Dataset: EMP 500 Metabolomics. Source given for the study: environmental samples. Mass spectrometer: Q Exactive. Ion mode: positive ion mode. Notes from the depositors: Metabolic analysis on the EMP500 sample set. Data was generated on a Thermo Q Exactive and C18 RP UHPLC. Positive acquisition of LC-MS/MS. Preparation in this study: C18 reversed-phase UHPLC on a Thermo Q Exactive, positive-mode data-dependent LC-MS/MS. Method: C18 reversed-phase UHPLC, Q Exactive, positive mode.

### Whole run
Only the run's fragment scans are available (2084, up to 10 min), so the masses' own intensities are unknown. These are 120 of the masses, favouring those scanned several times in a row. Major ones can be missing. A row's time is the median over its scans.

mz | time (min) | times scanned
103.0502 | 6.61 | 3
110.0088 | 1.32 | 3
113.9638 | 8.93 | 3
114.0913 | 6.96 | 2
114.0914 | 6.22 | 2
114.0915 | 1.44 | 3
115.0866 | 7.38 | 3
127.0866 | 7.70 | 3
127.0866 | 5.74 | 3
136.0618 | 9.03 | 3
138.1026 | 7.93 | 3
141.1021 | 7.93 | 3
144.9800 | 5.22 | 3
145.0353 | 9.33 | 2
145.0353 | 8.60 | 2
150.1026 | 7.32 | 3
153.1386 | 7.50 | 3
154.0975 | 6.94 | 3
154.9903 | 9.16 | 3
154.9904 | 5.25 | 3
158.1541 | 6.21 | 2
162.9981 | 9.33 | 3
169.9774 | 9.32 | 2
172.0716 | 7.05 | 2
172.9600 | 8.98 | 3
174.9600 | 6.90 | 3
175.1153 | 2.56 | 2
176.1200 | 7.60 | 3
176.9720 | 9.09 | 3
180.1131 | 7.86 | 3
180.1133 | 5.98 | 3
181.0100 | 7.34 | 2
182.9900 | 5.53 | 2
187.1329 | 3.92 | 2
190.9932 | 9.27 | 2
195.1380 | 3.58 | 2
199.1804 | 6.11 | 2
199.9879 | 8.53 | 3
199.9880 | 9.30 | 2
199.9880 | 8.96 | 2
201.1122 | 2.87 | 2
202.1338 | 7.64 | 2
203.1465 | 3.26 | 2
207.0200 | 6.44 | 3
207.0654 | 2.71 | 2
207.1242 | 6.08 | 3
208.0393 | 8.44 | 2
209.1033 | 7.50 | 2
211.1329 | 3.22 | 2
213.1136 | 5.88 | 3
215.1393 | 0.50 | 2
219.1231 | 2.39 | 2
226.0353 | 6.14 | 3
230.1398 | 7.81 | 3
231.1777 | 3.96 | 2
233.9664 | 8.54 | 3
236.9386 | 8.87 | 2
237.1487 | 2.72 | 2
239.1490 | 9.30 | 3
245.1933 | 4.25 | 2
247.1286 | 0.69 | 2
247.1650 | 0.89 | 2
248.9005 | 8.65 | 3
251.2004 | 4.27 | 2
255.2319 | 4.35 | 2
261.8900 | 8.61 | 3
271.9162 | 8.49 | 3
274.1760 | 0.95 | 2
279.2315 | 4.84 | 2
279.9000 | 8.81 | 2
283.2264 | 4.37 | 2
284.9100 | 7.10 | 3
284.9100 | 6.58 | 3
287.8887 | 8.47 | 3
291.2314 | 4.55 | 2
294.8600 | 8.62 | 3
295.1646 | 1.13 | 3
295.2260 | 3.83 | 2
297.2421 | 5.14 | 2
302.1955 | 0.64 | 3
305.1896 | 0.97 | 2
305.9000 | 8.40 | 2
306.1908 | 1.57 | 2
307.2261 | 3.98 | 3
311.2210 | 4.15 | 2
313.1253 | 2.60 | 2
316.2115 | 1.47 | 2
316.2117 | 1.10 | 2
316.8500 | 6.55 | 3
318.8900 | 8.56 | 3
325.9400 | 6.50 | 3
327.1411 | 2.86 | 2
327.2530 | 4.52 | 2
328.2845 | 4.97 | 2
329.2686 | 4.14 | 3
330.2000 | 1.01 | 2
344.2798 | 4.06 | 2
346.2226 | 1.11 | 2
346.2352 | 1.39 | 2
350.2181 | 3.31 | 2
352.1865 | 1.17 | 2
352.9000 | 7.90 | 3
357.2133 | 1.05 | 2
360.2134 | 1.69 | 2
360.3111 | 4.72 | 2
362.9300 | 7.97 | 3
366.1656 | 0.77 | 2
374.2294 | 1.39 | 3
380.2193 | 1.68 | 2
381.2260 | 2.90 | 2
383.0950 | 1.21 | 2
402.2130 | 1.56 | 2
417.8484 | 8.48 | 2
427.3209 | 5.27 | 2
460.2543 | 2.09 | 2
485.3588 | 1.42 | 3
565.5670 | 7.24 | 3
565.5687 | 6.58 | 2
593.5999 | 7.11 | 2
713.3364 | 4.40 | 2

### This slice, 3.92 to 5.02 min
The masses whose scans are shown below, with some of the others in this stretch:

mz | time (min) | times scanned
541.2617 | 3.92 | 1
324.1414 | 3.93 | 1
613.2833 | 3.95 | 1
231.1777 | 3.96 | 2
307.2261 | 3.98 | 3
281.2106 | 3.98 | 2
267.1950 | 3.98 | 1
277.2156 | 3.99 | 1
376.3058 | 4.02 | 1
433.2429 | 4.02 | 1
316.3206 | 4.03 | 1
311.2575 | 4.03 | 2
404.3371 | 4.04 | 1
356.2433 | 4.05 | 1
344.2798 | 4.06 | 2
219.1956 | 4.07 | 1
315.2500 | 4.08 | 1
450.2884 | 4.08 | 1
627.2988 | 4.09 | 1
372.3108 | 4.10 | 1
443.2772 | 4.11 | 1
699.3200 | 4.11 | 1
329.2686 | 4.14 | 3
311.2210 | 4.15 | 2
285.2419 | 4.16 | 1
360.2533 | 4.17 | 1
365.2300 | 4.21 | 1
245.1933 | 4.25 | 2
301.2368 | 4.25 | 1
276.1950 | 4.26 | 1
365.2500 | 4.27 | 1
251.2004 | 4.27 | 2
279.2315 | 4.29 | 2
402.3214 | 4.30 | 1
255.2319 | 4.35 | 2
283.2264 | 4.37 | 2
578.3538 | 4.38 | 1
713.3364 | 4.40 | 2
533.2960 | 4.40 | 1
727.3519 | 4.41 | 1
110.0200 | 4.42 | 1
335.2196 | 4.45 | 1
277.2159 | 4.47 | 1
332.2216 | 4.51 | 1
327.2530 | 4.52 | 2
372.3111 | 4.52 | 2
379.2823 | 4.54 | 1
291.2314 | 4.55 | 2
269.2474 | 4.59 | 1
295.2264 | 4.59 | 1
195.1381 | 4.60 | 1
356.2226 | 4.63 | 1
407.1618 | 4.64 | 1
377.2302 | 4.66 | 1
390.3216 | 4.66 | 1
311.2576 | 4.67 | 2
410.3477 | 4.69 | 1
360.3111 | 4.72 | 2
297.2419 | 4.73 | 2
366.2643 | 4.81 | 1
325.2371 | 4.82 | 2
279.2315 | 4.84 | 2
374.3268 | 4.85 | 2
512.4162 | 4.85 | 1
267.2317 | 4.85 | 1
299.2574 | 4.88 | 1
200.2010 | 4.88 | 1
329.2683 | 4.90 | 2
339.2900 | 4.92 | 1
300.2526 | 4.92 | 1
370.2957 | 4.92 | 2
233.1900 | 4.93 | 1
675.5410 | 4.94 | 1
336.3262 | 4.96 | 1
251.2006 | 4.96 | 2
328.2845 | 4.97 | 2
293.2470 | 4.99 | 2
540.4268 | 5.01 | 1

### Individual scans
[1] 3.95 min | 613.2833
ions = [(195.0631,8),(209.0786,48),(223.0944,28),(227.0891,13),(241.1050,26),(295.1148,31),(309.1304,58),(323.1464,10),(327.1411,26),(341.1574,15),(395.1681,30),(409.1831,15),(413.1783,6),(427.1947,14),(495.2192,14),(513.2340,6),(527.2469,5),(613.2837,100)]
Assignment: Ion C28H46NaO13+, likely [M+Na]+ of C28H46O13; structure open. This scan alone may not settle the call.
Peak assignments:
- 613.2837 = C28H46NaO13+ (precursor)
- 495.2192 = C23H36NaO10+
- 413.1783 = C18H30NaO9+
- 409.1831 = C19H30NaO8+
- 341.1574 = C15H26NaO7+
- 327.1411 = C14H24NaO7+
- 323.1464 = C15H24NaO6+
- 309.1304 = C14H22NaO6+
- 295.1148 = C13H20NaO6+
- 241.1050 = C10H18NaO5+
- 227.0891 = C9H16NaO5+
- 223.0944 = C10H16NaO4+
- 209.0786 = C9H14NaO4+
- 195.0631 = C8H12NaO4+

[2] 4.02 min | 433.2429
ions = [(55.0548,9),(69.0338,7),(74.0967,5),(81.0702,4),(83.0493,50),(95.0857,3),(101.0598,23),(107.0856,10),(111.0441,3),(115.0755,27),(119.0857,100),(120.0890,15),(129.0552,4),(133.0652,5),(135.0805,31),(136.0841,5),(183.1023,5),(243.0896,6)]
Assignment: Composition C21H37O9+; not identified further.
Peak assignments:
- 183.1023 = C10H15O3+
- 135.0805 = C9H11O+
- 133.0652 = C9H9O+
- 129.0552 = C6H9O3+
- 119.0857 = C9H11+
- 115.0755 = C6H11O2+
- 107.0856 = C8H11+
- 101.0598 = C5H9O2+
- 83.0493 = C5H7O+
- 69.0338 = C4H5O+
- 55.0548 = C4H7+

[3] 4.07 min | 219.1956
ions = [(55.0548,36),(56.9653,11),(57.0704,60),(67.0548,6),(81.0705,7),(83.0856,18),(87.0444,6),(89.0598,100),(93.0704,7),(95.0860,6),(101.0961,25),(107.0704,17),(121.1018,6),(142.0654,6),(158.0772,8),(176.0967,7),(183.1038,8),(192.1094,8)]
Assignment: Ion C12H27O3+, likely [M+H]+ of C12H26O3; structure open. Likely class: Organooxygen compounds.
Ranked candidates for C12H26O3 [M+H]+:
- 1-[2-(2-butoxyethoxy)ethoxy]butane, CCCCOCCOCCOCCCC, p=0.48
- other, p=0.52
Peak assignments:
- 121.1018 = C9H13+
- 107.0704 = C4H11O3+
- 101.0961 = C6H13O+
- 95.0860 = C7H11+
- 93.0704 = C7H9+
- 87.0444 = C4H7O2+
- 83.0856 = C6H11+
- 81.0705 = C6H9+
- 67.0548 = C5H7+
- 57.0704 = C4H9+
- 55.0548 = C4H7+

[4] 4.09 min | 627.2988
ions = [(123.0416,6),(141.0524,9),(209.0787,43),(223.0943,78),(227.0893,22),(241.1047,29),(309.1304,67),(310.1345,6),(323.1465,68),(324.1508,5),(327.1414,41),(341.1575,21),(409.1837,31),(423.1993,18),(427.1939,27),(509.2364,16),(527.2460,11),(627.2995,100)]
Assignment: Ion C29H48NaO13+, likely [M+Na]+ of C29H48O13; structure open.
Peak assignments:
- 627.2995 = C29H48NaO13+ (precursor)
- 427.1939 = C19H32NaO9+
- 341.1575 = C15H26NaO7+
- 327.1414 = C14H24NaO7+
- 323.1465 = C15H24NaO6+
- 309.1304 = C14H22NaO6+
- 241.1047 = C10H18NaO5+
- 227.0893 = C9H16NaO5+
- 223.0943 = C10H16NaO4+
- 209.0787 = C9H14NaO4+
- 141.0524 = C5H10NaO3+
- 123.0416 = C5H8NaO2+

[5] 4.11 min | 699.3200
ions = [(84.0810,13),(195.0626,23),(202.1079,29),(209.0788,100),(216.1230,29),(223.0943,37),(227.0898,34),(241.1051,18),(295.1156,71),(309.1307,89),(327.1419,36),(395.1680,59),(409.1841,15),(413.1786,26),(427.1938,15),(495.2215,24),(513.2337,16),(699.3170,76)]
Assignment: Fragments with one fitting formula: 84.0810 C5H10N+.

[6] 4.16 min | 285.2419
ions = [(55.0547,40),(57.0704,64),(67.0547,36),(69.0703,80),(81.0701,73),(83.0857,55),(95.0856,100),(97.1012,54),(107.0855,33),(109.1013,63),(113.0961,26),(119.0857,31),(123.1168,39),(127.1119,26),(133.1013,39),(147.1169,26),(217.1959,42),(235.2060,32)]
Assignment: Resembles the [M+H]+ spectrum of Methyl 12-hydroxyoctadecanoate (CCCCCCC(O)CCCCCCCCCCC(=O)OC, m/z 315.2894); the precursor differs by -C2H6. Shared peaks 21, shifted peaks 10. Likely C17H32O3, observed as [M+H]+. Treat the relationship as a lead only.
Peak assignments:
- 235.2060 = C16H27O+
- 217.1959 = C16H25+
- 147.1169 = C11H15+
- 133.1013 = C10H13+
- 123.1168 = C9H15+
- 119.0857 = C9H11+
- 109.1013 = C8H13+
- 107.0855 = C8H11+
- 97.1012 = C7H13+
- 95.0856 = C7H11+
- 83.0857 = C6H11+
- 81.0701 = C6H9+
- 69.0703 = C5H9+
- 67.0547 = C5H7+
- 57.0704 = C4H9+
- 55.0547 = C4H7+

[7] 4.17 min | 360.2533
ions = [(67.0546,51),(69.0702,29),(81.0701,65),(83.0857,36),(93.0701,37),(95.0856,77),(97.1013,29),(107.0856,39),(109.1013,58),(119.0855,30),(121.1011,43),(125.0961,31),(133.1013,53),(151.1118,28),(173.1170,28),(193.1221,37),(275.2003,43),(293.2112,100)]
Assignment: Composition C22H34NO3+; not identified further.
Peak assignments:
- 293.2112 = C18H29O3+ (C4H5N lost)
- 275.2003 = C18H27O2+ (C4H7NO lost)
- 193.1221 = C12H17O2+
- 173.1170 = C9H17O3+
- 151.1118 = C10H15O+
- 133.1013 = C10H13+
- 125.0961 = C8H13O+
- 121.1011 = C9H13+
- 119.0855 = C9H11+
- 109.1013 = C8H13+
- 107.0856 = C8H11+
- 97.1013 = C7H13+
- 95.0856 = C7H11+
- 93.0701 = C7H9+
- 83.0857 = C6H11+
- 81.0701 = C6H9+
- 69.0702 = C5H9+
- 67.0546 = C5H7+

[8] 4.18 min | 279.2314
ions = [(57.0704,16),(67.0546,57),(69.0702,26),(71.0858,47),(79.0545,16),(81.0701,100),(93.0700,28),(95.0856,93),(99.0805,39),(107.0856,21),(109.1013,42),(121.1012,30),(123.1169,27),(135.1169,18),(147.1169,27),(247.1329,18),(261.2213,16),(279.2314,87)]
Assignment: Composition C18H31O2+; not identified further. Likely class: Fatty Acyls.
Peak assignments:
- 279.2314 = C18H31O2+ (precursor)
- 261.2213 = C18H29O+ (H2O lost)
- 147.1169 = C11H15+
- 135.1169 = C10H15+
- 123.1169 = C9H15+
- 121.1012 = C9H13+
- 109.1013 = C8H13+
- 107.0856 = C8H11+
- 99.0805 = C6H11O+
- 95.0856 = C7H11+
- 93.0700 = C7H9+
- 81.0701 = C6H9+
- 79.0545 = C6H7+
- 71.0858 = C5H11+
- 69.0702 = C5H9+
- 67.0546 = C5H7+
- 57.0704 = C4H9+

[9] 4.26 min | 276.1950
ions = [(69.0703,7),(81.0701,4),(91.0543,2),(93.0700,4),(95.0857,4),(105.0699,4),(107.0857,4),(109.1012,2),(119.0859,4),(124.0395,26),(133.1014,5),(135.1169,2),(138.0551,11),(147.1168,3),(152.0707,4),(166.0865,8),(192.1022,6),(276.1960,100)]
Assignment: Ion C17H26NO2+, likely [M+H]+ of C17H25NO2; structure open.
Ranked candidates for C17H25NO2 [M+H]+:
- CCC1Oc2cc[nH]c(=O)c2C2C(C)CC(C)CC12C, p=0.10
- CC1CC(C)C2c3c(ccn(O)c3=O)CC(C)C2(C)C1, p=0.08
- CCC1C2c3c(cc[nH]c3=O)OC1(C)CC(C)CC2C, p=0.06
- other, p=0.76
Peak assignments:
- 276.1960 = C17H26NO2+ (precursor)
- 192.1022 = C11H14NO2+ (C6H12 lost)
- 166.0865 = C9H12NO2+
- 152.0707 = C8H10NO2+
- 147.1168 = C11H15+
- 138.0551 = C7H8NO2+
- 135.1169 = C10H15+
- 133.1014 = C10H13+
- 124.0395 = C6H6NO2+
- 119.0859 = C9H11+
- 109.1012 = C8H13+
- 107.0857 = C8H11+
- 105.0699 = C8H9+
- 95.0857 = C7H11+
- 93.0700 = C7H9+
- 91.0543 = C7H7+
- 81.0701 = C6H9+
- 69.0703 = C5H9+

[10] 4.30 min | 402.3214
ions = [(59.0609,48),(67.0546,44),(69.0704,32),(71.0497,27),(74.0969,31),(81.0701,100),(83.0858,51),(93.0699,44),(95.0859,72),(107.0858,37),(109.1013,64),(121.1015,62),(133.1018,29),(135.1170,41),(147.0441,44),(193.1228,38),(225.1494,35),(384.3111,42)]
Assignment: Tentative composition C22H44NO5+.
Peak assignments:
- 384.3111 = C22H42NO4+ (H2O lost)
- 193.1228 = C12H17O2+
- 147.0441 = C9H7O2+
- 135.1170 = C10H15+
- 133.1018 = C10H13+
- 121.1015 = C9H13+
- 109.1013 = C8H13+
- 107.0858 = C8H11+
- 95.0859 = C7H11+
- 93.0699 = C7H9+
- 83.0858 = C6H11+
- 81.0701 = C6H9+
- 71.0497 = C4H7O+
- 69.0704 = C5H9+
- 67.0546 = C5H7+

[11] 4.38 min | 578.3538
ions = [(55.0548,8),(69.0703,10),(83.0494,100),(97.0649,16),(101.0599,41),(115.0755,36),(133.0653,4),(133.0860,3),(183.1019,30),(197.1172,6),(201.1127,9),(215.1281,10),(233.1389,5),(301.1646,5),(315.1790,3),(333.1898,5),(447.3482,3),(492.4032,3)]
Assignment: Ion C28H52NO11+, likely [M+NH4]+ of C28H48O11; structure open. Likely class: Carboxylic acids and derivatives.
Peak assignments:
- 333.1898 = C16H29O7+
- 301.1646 = C15H25O6+
- 233.1389 = C11H21O5+
- 215.1281 = C11H19O4+
- 201.1127 = C10H17O4+
- 197.1172 = C11H17O3+
- 183.1019 = C10H15O3+
- 115.0755 = C6H11O2+
- 101.0599 = C5H9O2+
- 97.0649 = C6H9O+
- 83.0494 = C5H7O+
- 69.0703 = C5H9+
- 55.0548 = C4H7+

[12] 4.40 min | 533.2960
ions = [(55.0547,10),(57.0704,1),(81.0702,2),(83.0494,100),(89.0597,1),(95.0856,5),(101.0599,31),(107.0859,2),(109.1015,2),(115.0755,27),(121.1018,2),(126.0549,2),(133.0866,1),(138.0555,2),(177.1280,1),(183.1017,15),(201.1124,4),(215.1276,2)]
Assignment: Composition C26H45O11+; not identified further.
Peak assignments:
- 201.1124 = C10H17O4+
- 183.1017 = C10H15O3+
- 115.0755 = C6H11O2+
- 101.0599 = C5H9O2+
- 95.0856 = C7H11+
- 83.0494 = C5H7O+
- 55.0547 = C4H7+

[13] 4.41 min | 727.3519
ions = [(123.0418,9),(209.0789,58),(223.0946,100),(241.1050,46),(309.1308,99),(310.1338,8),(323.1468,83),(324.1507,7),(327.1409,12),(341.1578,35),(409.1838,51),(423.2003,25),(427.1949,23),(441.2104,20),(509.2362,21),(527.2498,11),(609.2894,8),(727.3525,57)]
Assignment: Ion C34H56NaO15+, likely [M+Na]+ of C34H56O15; structure open. Likely class: Carboxylic acids and derivatives.
Peak assignments:
- 727.3525 = C34H56NaO15+ (precursor)
- 327.1409 = C14H24NaO7+
- 323.1468 = C15H24NaO6+
- 309.1308 = C14H22NaO6+
- 241.1050 = C10H18NaO5+
- 223.0946 = C10H16NaO4+
- 209.0789 = C9H14NaO4+
- 123.0418 = C5H8NaO2+

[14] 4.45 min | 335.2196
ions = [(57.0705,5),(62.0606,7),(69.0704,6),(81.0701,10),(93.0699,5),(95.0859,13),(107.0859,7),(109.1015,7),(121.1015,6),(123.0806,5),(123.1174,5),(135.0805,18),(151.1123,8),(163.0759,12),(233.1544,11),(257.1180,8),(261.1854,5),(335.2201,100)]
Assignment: Ion C18H32NaO4+, likely [M+Na]+ of C18H32O4; structure open.
Peak assignments:
- 335.2201 = C18H32NaO4+ (precursor)
- 261.1854 = C17H25O2+
- 233.1544 = C15H21O2+
- 163.0759 = C10H11O2+
- 151.1123 = C10H15O+
- 135.0805 = C9H11O+
- 123.1174 = C9H15+
- 123.0806 = C8H11O+
- 121.1015 = C9H13+
- 109.1015 = C8H13+
- 107.0859 = C8H11+
- 95.0859 = C7H11+
- 93.0699 = C7H9+
- 81.0701 = C6H9+
- 69.0704 = C5H9+
- 57.0705 = C4H9+

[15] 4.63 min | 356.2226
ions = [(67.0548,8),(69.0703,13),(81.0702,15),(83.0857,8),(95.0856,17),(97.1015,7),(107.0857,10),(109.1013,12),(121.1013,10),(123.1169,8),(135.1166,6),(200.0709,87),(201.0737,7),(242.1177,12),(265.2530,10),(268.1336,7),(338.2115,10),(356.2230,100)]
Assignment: Composition C22H30NO3+; not identified further. Likely class: Pyridines and derivatives.
Peak assignments:
- 356.2230 = C22H30NO3+ (precursor)
- 338.2115 = C22H28NO2+ (H2O lost)
- 268.1336 = C17H18NO2+ (C5H12O lost)
- 242.1177 = C15H16NO2+
- 200.0709 = C12H10NO2+
- 135.1166 = C10H15+
- 123.1169 = C9H15+
- 121.1013 = C9H13+
- 109.1013 = C8H13+
- 107.0857 = C8H11+
- 97.1015 = C7H13+
- 95.0856 = C7H11+
- 83.0857 = C6H11+
- 81.0702 = C6H9+
- 69.0703 = C5H9+
- 67.0548 = C5H7+

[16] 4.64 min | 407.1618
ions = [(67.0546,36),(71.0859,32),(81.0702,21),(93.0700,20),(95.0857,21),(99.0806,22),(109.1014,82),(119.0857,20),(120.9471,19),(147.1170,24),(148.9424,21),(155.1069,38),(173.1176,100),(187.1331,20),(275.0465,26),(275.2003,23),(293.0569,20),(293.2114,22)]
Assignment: Fragments with one fitting formula: 147.1170 C11H15+, 119.0857 C9H11+, 109.1014 C8H13+, 95.0857 C7H11+, 93.0700 C7H9+, 81.0702 C6H9+, 71.0859 C5H11+, 67.0546 C5H7+. Tentative formulas, best first: C21H28O6P+, score 0.47.

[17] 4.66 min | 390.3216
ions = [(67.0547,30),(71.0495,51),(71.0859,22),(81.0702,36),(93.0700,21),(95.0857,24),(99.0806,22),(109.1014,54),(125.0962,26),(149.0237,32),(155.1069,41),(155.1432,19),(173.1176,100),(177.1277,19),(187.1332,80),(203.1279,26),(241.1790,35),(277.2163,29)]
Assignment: Ion C21H44NO5+, likely [M+NH4]+ of C21H40O5; structure open. Likely class: Fatty Acyls.
Peak assignments:
- 277.2163 = C18H29O2+
- 203.1279 = C10H19O4+
- 187.1332 = C10H19O3+
- 177.1277 = C12H17O+
- 173.1176 = C9H17O3+
- 155.1432 = C10H19O+
- 155.1069 = C9H15O2+
- 125.0962 = C8H13O+
- 109.1014 = C8H13+
- 99.0806 = C6H11O+
- 95.0857 = C7H11+
- 93.0700 = C7H9+
- 81.0702 = C6H9+
- 71.0859 = C5H11+
- 71.0495 = C4H7O+
- 67.0547 = C5H7+

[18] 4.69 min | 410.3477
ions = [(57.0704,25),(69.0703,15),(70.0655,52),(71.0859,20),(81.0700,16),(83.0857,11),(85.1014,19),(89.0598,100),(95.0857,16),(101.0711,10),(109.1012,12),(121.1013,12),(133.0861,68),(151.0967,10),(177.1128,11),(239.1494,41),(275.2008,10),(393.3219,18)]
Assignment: Composition C21H48NO6+; not identified further. Likely class: Organooxygen compounds.
Peak assignments:
- 393.3219 = C21H45O6+ (NH3 lost)
- 239.1494 = C10H23O6+
- 151.0967 = C6H15O4+
- 121.1013 = C9H13+
- 109.1012 = C8H13+
- 95.0857 = C7H11+
- 85.1014 = C6H13+
- 83.0857 = C6H11+
- 81.0700 = C6H9+
- 71.0859 = C5H11+
- 69.0703 = C5H9+
- 57.0704 = C4H9+

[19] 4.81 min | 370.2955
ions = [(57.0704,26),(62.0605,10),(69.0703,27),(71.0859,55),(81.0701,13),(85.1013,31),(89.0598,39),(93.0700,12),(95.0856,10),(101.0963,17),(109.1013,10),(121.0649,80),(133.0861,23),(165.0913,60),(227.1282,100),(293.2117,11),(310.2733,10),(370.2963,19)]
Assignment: Composition C21H40NO4+; not identified further. Likely class: Phenol ethers.
Peak assignments:
- 370.2963 = C21H40NO4+ (precursor)
- 310.2733 = C19H36NO2+ (C2H4O2 lost)
- 293.2117 = C18H29O3+
- 227.1282 = C12H19O4+
- 165.0913 = C10H13O2+
- 121.0649 = C8H9O+
- 109.1013 = C8H13+
- 101.0963 = C6H13O+
- 95.0856 = C7H11+
- 93.0700 = C7H9+
- 85.1013 = C6H13+
- 81.0701 = C6H9+
- 71.0859 = C5H11+
- 69.0703 = C5H9+
- 57.0704 = C4H9+

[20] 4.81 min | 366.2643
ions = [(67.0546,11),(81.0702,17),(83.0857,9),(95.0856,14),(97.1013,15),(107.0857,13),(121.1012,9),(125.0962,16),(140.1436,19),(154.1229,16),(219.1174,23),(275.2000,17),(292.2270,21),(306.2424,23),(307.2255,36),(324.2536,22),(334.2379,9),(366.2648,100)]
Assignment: Composition C21H36NO4+; not identified further.
Peak assignments:
- 366.2648 = C21H36NO4+ (precursor)
- 334.2379 = C20H32NO3+ (CH4O lost)
- 324.2536 = C19H34NO3+ (C2H2O lost)
- 307.2255 = C19H31O3+ (C2H5NO lost)
- 306.2424 = C19H32NO2+ (C2H4O2 lost)
- 292.2270 = C18H30NO2+ (C3H6O2 lost)
- 275.2000 = C18H27O2+ (C3H9NO2 lost)
- 154.1229 = C9H16NO+
- 140.1436 = C9H18N+
- 125.0962 = C8H13O+
- 121.1012 = C9H13+
- 107.0857 = C8H11+
- 97.1013 = C7H13+
- 95.0856 = C7H11+
- 83.0857 = C6H11+
- 81.0702 = C6H9+
- 67.0546 = C5H7+

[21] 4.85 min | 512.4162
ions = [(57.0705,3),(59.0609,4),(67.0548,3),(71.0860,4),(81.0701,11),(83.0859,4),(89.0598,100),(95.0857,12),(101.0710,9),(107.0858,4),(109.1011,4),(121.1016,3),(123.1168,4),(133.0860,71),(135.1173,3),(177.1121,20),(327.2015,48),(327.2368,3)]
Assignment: Ion C26H58NO8+, likely [M+NH4]+ of C26H54O8; structure open. Likely class: Organooxygen compounds.
Peak assignments:
- 327.2015 = C14H31O8+
- 177.1121 = C8H17O4+
- 133.0860 = C6H13O3+
- 123.1168 = C9H15+
- 109.1011 = C8H13+
- 95.0857 = C7H11+
- 89.0598 = C4H9O2+
- 83.0859 = C6H11+
- 81.0701 = C6H9+

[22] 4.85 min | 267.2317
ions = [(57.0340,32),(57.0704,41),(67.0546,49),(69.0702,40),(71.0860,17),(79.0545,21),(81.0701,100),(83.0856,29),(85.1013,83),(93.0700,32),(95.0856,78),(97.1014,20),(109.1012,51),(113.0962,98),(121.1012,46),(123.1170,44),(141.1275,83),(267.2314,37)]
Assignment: Composition C17H31O2+; not identified further.
Peak assignments:
- 267.2314 = C17H31O2+ (precursor)
- 141.1275 = C9H17O+
- 123.1170 = C9H15+
- 121.1012 = C9H13+
- 113.0962 = C7H13O+
- 109.1012 = C8H13+
- 97.1014 = C7H13+
- 95.0856 = C7H11+
- 93.0700 = C7H9+
- 85.1013 = C6H13+
- 83.0856 = C6H11+
- 81.0701 = C6H9+
- 79.0545 = C6H7+
- 71.0860 = C5H11+
- 69.0702 = C5H9+
- 67.0546 = C5H7+
- 57.0704 = C4H9+
- 57.0340 = C3H5O+

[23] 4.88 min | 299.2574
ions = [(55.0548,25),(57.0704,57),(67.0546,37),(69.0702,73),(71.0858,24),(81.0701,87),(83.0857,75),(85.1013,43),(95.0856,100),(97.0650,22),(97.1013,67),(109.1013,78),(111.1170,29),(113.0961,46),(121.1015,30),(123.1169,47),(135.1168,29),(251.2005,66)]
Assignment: Composition C18H35O3+; not identified further. Likely class: Fatty Acyls.
Peak assignments:
- 251.2005 = C16H27O2+
- 135.1168 = C10H15+
- 123.1169 = C9H15+
- 121.1015 = C9H13+
- 113.0961 = C7H13O+
- 111.1170 = C8H15+
- 109.1013 = C8H13+
- 97.1013 = C7H13+
- 97.0650 = C6H9O+
- 95.0856 = C7H11+
- 85.1013 = C6H13+
- 83.0857 = C6H11+
- 81.0701 = C6H9+
- 71.0858 = C5H11+
- 69.0702 = C5H9+
- 67.0546 = C5H7+
- 57.0704 = C4H9+
- 55.0548 = C4H7+

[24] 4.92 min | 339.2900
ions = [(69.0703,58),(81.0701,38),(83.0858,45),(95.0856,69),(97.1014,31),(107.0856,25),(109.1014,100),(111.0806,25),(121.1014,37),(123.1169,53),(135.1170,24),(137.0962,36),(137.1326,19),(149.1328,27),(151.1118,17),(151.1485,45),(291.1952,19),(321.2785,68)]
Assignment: Composition C21H39O3+; not identified further.
Peak assignments:
- 321.2785 = C21H37O2+ (H2O lost)
- 151.1485 = C11H19+
- 151.1118 = C10H15O+
- 149.1328 = C11H17+
- 137.1326 = C10H17+
- 137.0962 = C9H13O+
- 135.1170 = C10H15+
- 123.1169 = C9H15+
- 121.1014 = C9H13+
- 111.0806 = C7H11O+
- 109.1014 = C8H13+
- 107.0856 = C8H11+
- 97.1014 = C7H13+
- 95.0856 = C7H11+
- 83.0858 = C6H11+
- 81.0701 = C6H9+
- 69.0703 = C5H9+

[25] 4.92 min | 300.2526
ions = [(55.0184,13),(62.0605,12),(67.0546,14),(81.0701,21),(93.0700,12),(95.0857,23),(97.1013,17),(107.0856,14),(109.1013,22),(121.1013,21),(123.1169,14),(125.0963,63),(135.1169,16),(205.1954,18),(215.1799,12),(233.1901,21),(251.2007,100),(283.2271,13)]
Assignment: Composition C17H34NO3+; not identified further.
Peak assignments:
- 283.2271 = C17H31O3+ (NH3 lost)
- 251.2007 = C16H27O2+
- 233.1901 = C16H25O+
- 215.1799 = C16H23+
- 205.1954 = C15H25+
- 135.1169 = C10H15+
- 125.0963 = C8H13O+
- 123.1169 = C9H15+
- 121.1013 = C9H13+
- 109.1013 = C8H13+
- 107.0856 = C8H11+
- 97.1013 = C7H13+
- 95.0857 = C7H11+
- 93.0700 = C7H9+
- 81.0701 = C6H9+
- 67.0546 = C5H7+
- 55.0184 = C3H3O+

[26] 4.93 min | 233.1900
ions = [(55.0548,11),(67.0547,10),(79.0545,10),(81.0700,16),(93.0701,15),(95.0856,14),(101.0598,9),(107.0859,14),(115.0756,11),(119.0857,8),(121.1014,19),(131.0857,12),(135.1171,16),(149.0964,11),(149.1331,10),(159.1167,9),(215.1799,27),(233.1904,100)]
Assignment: Composition C16H25O+; not identified further.
Peak assignments:
- 233.1904 = C16H25O+ (precursor)
- 215.1799 = C16H23+ (H2O lost)
- 159.1167 = C12H15+ (C4H10O lost)
- 149.1331 = C11H17+ (C5H8O lost)
- 149.0964 = C10H13O+ (C6H12 lost)
- 135.1171 = C10H15+ (C6H10O lost)
- 131.0857 = C10H11+
- 121.1014 = C9H13+
- 119.0857 = C9H11+
- 107.0859 = C8H11+
- 95.0856 = C7H11+
- 93.0701 = C7H9+
- 81.0700 = C6H9+
- 79.0545 = C6H7+
- 67.0547 = C5H7+
- 55.0548 = C4H7+

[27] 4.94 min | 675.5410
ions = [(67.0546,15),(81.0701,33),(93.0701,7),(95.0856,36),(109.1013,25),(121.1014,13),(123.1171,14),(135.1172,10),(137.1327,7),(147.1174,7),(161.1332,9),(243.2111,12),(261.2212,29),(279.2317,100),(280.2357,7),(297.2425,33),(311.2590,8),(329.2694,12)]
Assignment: Tentative formulas, best first: C38H75O9+, score 0.58. If right, neutral C38H74O9, [M+H]+. If C38H75O9+: peaks explained: 329.2694 C19H37O4+, 311.2590 C19H35O3+, 297.2425 C18H33O3+, 279.2317 C18H31O2+, 261.2212 C18H29O+, 243.2111 C18H27+, 161.1332 C12H17+, 147.1174 C11H15+, 137.1327 C10H17+, 135.1172 C10H15+, 123.1171 C9H15+, 121.1014 C9H13+, 109.1013 C8H13+, 95.0856 C7H11+, 93.0701 C7H9+, 81.0701 C6H9+, 67.0546 C5H7+.

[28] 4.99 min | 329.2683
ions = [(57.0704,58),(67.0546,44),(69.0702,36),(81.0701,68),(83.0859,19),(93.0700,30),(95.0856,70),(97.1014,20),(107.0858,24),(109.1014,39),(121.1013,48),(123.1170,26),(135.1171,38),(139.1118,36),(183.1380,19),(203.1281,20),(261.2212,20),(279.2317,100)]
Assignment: Ion C19H37O4+, likely [M+H]+ of C19H36O4; structure open.
Peak assignments:
- 279.2317 = C18H31O2+
- 261.2212 = C18H29O+
- 203.1281 = C10H19O4+
- 183.1380 = C11H19O2+
- 139.1118 = C9H15O+
- 135.1171 = C10H15+
- 123.1170 = C9H15+
- 121.1013 = C9H13+
- 109.1014 = C8H13+
- 107.0858 = C8H11+
- 97.1014 = C7H13+
- 95.0856 = C7H11+
- 93.0700 = C7H9+
- 83.0859 = C6H11+
- 81.0701 = C6H9+
- 69.0702 = C5H9+
- 67.0546 = C5H7+
- 57.0704 = C4H9+

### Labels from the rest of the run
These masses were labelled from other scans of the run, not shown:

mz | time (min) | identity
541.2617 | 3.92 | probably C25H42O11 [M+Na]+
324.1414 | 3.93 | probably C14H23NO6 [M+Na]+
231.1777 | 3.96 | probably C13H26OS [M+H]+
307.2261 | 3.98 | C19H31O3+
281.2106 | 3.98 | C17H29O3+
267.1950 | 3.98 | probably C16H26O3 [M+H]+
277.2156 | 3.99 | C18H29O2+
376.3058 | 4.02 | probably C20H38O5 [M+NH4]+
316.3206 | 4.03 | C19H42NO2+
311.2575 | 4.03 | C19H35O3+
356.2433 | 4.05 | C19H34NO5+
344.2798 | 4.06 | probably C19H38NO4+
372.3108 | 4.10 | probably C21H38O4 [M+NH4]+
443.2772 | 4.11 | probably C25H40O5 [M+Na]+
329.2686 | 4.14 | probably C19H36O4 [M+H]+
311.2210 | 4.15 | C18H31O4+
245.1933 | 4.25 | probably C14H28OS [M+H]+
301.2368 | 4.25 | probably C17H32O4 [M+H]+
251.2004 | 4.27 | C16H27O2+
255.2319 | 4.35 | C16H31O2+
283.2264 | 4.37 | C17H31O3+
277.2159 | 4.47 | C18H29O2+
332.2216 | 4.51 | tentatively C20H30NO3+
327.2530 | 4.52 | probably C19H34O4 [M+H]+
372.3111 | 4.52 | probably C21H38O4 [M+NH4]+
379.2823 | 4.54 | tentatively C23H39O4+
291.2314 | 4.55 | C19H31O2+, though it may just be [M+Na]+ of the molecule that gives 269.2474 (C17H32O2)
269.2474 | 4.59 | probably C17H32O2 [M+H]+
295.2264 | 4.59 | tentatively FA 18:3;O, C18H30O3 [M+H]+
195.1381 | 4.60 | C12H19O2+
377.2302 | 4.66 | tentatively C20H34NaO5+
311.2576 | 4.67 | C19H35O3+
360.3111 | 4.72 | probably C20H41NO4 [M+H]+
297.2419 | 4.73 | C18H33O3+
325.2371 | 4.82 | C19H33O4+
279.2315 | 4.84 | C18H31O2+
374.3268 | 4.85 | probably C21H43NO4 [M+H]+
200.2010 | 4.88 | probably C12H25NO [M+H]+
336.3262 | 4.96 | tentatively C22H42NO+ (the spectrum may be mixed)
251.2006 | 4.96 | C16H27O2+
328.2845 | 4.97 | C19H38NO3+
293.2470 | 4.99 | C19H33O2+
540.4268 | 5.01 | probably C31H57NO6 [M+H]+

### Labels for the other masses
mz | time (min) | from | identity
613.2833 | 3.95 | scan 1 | probably C28H46O13 [M+Na]+
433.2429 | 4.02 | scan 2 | C21H37O9+
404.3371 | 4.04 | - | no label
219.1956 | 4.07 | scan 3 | probably C12H26O3 [M+H]+
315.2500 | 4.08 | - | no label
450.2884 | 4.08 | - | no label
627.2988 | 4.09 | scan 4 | probably C29H48O13 [M+Na]+
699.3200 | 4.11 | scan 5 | no label
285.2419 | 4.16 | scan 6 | probably C17H32O3 [M+H]+
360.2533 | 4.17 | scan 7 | C22H34NO3+
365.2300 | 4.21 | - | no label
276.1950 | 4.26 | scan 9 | probably C17H25NO2 [M+H]+
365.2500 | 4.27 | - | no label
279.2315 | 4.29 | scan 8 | C18H31O2+
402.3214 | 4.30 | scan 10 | tentatively C22H44NO5+
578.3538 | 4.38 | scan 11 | probably C28H48O11 [M+NH4]+
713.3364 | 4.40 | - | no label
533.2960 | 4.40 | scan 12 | C26H45O11+
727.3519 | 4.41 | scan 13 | probably C34H56O15 [M+Na]+
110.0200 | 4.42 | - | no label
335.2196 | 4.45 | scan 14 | probably C18H32O4 [M+Na]+
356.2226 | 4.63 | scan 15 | C22H30NO3+
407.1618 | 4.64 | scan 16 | no label
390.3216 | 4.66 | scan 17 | probably C21H40O5 [M+NH4]+
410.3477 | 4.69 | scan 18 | C21H48NO6+
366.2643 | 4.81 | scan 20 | C21H36NO4+
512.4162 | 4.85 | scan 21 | probably C26H54O8 [M+NH4]+
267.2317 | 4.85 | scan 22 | C17H31O2+
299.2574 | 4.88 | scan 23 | C18H35O3+
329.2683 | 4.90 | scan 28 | probably C19H36O4 [M+H]+
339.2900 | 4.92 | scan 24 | C21H39O3+
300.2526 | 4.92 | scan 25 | C17H34NO3+
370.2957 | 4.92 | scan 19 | C21H40NO4+, in a PEG-type series, so probably a contaminant
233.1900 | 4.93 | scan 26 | C16H25O+
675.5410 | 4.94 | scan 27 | no label